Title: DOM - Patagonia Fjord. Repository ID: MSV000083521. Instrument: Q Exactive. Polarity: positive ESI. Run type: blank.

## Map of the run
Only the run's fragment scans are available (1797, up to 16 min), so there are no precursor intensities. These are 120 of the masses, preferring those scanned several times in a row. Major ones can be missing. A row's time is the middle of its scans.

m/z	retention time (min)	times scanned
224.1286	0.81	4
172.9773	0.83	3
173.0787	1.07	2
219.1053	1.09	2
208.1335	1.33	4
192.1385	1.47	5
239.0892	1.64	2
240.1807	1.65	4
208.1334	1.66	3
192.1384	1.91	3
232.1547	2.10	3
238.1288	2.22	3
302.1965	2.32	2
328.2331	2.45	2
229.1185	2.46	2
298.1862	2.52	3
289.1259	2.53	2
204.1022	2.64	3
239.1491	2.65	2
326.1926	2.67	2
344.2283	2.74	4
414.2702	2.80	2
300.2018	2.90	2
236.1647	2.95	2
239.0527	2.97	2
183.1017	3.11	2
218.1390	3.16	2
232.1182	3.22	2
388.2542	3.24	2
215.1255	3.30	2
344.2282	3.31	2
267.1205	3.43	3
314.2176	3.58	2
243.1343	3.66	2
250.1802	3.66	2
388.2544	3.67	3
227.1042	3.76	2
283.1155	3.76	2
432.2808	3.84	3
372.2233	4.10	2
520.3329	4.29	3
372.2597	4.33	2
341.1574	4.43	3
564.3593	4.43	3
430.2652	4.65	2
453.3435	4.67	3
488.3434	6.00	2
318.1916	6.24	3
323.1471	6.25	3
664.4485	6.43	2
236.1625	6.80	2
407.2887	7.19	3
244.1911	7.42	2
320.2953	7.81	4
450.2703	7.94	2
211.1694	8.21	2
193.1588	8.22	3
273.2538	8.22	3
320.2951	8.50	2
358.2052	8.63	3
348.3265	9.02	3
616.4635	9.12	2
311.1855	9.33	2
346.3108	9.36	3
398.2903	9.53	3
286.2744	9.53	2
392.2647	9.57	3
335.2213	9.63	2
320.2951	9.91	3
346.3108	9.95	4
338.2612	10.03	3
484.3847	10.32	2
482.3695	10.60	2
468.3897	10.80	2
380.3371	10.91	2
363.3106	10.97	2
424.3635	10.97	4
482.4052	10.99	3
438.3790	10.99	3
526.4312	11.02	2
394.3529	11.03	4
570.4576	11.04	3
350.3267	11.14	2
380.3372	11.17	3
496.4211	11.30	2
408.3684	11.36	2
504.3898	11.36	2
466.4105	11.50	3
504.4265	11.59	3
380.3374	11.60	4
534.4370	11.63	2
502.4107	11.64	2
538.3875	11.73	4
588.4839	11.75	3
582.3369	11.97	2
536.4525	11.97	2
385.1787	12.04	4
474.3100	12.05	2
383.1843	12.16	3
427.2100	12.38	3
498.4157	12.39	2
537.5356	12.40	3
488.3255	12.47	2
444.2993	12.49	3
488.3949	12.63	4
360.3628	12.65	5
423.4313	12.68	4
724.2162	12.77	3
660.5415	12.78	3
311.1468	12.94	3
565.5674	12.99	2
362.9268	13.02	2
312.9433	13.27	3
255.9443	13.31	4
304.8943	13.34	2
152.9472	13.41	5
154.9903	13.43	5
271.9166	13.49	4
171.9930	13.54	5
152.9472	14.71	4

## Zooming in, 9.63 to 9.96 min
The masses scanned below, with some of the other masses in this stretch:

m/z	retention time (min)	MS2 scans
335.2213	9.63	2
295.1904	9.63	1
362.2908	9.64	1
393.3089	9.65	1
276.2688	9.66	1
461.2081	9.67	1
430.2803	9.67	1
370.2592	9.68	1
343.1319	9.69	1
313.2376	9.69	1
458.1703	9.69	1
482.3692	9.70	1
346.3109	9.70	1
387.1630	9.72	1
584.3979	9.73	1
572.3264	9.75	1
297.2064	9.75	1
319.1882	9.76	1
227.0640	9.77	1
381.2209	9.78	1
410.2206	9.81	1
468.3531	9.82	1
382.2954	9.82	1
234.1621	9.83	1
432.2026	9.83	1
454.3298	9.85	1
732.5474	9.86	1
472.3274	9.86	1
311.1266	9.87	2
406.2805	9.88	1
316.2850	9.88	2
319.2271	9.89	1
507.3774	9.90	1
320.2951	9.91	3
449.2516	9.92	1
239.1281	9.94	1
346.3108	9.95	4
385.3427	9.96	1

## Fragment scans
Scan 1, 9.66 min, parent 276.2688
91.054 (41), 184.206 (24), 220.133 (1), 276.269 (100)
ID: Ion formula C19H34N+; adduct and structure open. (p = 1.00)

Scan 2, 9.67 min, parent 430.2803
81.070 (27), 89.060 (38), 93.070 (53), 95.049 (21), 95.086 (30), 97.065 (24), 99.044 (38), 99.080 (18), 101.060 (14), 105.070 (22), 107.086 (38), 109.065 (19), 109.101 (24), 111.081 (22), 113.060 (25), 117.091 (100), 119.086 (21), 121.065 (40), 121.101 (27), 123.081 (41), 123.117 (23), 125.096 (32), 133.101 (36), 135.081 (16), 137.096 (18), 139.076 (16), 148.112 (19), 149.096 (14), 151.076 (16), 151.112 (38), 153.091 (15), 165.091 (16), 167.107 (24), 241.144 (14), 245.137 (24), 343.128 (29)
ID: Fragments: 117.091 C6H13O2+, 93.070 C7H9+. Likely formula C22H36O7 ([M+NH4]+, ion C22H40NO7+). (p = 0.84)

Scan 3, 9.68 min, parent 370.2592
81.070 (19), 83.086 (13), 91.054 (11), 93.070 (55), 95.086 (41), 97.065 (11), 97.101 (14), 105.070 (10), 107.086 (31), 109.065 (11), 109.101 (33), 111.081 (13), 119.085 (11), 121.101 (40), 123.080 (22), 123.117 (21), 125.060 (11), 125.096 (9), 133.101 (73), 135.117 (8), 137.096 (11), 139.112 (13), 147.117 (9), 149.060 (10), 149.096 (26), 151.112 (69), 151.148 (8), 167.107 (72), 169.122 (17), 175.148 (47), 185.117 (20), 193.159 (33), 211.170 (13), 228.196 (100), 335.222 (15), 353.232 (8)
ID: Ion formula C20H36NO5+; adduct and structure open. (p = 1.00)

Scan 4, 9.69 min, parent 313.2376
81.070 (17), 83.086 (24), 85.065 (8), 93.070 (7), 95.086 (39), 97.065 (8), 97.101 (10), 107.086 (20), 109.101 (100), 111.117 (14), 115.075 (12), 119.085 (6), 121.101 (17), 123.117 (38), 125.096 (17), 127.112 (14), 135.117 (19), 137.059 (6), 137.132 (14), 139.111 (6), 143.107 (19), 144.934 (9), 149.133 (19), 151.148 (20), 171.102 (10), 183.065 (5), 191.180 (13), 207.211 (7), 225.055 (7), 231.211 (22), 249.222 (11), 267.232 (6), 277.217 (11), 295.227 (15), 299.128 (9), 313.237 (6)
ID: Assigned product ions: 109.101 C8H13+, 95.086 C7H11+. Ion formula C18H33O4+; adduct and structure open. (p = 1.00)

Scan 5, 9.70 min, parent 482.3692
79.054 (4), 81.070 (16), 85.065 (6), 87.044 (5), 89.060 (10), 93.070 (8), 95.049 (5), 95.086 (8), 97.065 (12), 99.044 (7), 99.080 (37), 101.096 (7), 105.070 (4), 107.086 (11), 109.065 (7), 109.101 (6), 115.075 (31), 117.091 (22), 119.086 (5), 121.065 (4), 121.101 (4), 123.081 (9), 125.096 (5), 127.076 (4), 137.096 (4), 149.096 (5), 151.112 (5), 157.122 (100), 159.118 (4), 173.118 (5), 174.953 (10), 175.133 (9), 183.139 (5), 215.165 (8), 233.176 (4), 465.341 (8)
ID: Peaks explained: 157.122 C9H17O2+, 99.080 C6H11O+. Likely formula C24H48O8 ([M+NH4]+, ion C24H52NO8+). (p = 0.92)

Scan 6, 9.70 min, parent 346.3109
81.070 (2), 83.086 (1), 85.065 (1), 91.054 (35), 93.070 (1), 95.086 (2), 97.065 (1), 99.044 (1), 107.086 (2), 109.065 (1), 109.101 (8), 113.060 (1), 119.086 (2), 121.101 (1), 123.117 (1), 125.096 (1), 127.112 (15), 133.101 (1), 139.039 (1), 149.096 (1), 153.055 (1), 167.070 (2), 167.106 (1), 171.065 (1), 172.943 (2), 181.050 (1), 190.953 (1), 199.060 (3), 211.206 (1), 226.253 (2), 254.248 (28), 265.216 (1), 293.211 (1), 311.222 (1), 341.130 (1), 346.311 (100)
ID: Tentatively CC(=O)CCCCCCCCCCCC[N+](C)(C)Cc1ccccc1 or a related isomer (C23H40NO, [M]+). A better scan would help confirm this. (p = 0.60)

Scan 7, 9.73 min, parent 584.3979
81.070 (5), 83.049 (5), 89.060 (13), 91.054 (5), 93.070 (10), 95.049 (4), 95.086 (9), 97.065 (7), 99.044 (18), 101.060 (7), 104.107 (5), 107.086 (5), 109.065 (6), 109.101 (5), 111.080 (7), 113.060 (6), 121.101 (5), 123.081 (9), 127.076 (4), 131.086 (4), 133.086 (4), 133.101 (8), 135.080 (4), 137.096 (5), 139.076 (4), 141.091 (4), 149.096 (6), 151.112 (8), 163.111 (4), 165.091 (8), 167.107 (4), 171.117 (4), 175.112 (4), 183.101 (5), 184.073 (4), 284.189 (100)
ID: By mass alone: 123.081 C8H11O+, 99.044 C5H7O2+, 95.086 C7H11+, 93.070 C7H9+, 89.060 C4H9O2+.

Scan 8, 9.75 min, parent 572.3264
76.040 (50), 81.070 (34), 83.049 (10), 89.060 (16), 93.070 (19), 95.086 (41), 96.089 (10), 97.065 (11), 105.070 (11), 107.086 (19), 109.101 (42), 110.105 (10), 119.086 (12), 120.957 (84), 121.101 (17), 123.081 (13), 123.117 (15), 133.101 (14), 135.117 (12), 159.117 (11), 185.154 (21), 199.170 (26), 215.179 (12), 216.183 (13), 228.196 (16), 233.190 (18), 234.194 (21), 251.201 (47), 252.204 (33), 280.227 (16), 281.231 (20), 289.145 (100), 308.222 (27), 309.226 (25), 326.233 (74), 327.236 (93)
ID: By mass alone: 109.101 C8H13+, 107.086 C8H11+, 95.086 C7H11+, 81.070 C6H9+, 76.040 C2H6NO2+.

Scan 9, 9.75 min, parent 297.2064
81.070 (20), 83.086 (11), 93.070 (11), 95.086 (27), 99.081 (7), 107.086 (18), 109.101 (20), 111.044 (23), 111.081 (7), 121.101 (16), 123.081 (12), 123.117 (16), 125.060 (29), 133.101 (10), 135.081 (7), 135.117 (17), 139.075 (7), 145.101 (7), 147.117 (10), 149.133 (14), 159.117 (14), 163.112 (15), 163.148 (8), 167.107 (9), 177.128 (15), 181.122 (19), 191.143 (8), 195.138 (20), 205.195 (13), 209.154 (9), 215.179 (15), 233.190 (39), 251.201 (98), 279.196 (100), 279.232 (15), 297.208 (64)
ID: Ion formula C17H29O4+; adduct and structure open. (p = 0.99)

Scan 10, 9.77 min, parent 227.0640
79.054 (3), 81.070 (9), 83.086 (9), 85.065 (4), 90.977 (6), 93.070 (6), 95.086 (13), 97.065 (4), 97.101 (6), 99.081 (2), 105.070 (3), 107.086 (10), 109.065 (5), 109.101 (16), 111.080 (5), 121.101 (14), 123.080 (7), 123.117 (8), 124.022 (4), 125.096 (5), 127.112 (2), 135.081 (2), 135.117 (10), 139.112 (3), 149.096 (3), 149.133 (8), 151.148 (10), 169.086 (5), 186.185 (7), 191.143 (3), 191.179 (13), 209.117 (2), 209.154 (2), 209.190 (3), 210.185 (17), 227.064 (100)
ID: No confident match or formula.

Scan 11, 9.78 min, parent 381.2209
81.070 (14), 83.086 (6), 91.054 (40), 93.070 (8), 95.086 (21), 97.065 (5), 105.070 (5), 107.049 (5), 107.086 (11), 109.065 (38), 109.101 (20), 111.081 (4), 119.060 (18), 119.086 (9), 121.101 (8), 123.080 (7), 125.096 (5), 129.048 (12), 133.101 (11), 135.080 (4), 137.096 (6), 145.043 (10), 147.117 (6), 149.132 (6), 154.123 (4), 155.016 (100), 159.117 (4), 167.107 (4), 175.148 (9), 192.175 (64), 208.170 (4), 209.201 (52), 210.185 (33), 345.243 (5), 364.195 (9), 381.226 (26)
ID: Fragment formulas: 209.201 C13H25N2+, 192.175 C13H22N+, 155.016 C7H7O2S+, 91.054 C7H7+. Likely formula C20H32N2O3S ([M+H]+, ion C20H33N2O3S+). (p = 0.72)

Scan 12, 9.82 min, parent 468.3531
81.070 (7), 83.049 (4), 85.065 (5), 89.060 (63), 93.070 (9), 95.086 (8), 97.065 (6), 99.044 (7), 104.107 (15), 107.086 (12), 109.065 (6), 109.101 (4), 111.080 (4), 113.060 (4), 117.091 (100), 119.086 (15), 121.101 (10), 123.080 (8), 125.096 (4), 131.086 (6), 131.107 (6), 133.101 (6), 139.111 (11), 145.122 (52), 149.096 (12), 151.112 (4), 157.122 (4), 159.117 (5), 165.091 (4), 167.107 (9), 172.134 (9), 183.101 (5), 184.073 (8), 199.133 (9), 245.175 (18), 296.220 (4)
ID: By mass alone: 145.122 C8H17O2+, 119.086 C9H11+, 117.091 C6H13O2+, 104.107 C5H14NO+, 89.060 C4H9O2+. Ranked ion formulas (unconfirmed): C23H50NO8+ 0.61.

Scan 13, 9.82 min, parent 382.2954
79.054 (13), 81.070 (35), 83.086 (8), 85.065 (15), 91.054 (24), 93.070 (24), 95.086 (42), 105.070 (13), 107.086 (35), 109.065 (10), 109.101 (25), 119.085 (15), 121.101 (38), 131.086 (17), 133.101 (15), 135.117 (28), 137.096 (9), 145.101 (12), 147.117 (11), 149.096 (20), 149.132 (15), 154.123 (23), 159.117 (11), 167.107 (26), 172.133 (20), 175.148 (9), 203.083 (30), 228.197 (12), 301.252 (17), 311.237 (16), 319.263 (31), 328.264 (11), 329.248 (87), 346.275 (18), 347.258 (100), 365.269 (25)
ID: Ion formula C22H40NO4+; adduct and structure open. (p = 0.96)

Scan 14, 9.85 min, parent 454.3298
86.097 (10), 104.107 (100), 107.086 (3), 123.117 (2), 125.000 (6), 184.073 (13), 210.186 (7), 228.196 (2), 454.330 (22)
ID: Assigned ions: 210.186 C13H24NO+, 184.073 C5H15NO4P+, 125.000 C2H6O4P+, 104.107 C5H14NO+, 86.097 C5H12N+. Probably LPC O-14:0, C22H48NO6P, as [M+H]+. (p = 0.78)

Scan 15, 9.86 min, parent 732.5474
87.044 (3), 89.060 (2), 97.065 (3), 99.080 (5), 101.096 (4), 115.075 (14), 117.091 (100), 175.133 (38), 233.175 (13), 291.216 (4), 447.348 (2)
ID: Assigned product ions: 175.133 C9H19O3+, 117.091 C6H13O2+, 115.075 C6H11O2+. Likely PPG (12), CC(O)COC(C)COC(C)COC(C)COC(C)COC(C)COC(C)COC(C)COC(C)COC(C)COC(C)COC(C)CO (C36H74O13, [M+NH4]+). (p = 0.89). Likely class: Organooxygen compounds.
Possible structures for C36H74O13 [M+NH4]+ (probability):
PPG (12), CC(O)COC(C)COC(C)COC(C)COC(C)COC(C)COC(C)COC(C)COC(C)COC(C)COC(C)COC(C)CO, p=89%
none of these, p=11%

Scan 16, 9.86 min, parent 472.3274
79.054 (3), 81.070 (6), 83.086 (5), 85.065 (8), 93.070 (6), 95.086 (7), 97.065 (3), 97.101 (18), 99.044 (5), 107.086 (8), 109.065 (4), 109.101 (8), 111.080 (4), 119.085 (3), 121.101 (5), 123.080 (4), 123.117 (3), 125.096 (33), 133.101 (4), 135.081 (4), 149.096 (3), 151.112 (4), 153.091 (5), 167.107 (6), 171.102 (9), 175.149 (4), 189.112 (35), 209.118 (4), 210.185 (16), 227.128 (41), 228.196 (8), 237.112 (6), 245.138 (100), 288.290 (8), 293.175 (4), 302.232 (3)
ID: Assigned product ions: 245.138 C12H21O5+, 227.128 C12H19O4+, 189.112 C9H17O4+, 125.096 C8H13O+. Tentative composition C25H46NO7+. (p = 0.53)

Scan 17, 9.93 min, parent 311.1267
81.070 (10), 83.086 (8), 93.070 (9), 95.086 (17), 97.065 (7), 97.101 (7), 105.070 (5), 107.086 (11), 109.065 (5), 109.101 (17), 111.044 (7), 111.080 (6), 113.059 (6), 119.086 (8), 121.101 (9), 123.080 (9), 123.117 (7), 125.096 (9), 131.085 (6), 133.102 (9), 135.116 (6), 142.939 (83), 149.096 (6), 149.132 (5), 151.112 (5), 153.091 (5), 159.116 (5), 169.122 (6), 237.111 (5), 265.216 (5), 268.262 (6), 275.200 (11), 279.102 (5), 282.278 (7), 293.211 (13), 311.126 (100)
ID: By mass alone: 121.101 C9H13+, 109.101 C8H13+, 107.086 C8H11+, 95.086 C7H11+, 81.070 C6H9+. Ranked ion formulas (unconfirmed): C13H28O2PS2+ 0.10.

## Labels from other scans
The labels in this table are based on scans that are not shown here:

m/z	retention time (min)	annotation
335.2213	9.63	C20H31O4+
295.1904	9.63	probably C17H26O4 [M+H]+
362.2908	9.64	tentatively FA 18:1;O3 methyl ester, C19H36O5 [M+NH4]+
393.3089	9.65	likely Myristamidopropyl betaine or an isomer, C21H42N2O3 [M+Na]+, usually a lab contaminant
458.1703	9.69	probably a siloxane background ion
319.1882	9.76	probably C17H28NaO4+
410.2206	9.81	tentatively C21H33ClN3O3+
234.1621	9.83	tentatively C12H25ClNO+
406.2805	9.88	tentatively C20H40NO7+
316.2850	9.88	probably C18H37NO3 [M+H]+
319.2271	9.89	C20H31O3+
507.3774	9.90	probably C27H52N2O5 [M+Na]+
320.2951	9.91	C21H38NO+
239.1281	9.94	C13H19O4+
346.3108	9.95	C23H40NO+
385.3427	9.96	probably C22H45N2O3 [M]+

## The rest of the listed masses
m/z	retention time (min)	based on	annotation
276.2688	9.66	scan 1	C19H34N+
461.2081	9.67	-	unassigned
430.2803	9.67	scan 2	probably C22H36O7 [M+NH4]+
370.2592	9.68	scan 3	C20H36NO5+
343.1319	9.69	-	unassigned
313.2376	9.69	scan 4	C18H33O4+
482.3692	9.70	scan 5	probably C24H48O8 [M+NH4]+
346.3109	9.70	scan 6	tentatively CC(=O)CCCCCCCCCCCC[N+](C)(C)Cc1ccccc1 or an isomer, C23H40NO [M]+, usually a lab contaminant
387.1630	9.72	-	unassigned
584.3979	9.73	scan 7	unassigned
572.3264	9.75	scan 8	unassigned
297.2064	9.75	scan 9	C17H29O4+
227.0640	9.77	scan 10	unassigned
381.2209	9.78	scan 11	probably C20H32N2O3S [M+H]+
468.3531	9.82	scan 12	unassigned
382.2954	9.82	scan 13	C22H40NO4+
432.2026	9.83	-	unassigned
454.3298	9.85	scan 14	likely LPC O-14:0, C22H48NO6P [M+H]+
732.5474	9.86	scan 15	likely PPG (12), C36H74O13 [M+NH4]+, usually a lab contaminant
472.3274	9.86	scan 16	tentatively C25H46NO7+
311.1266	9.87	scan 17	unassigned
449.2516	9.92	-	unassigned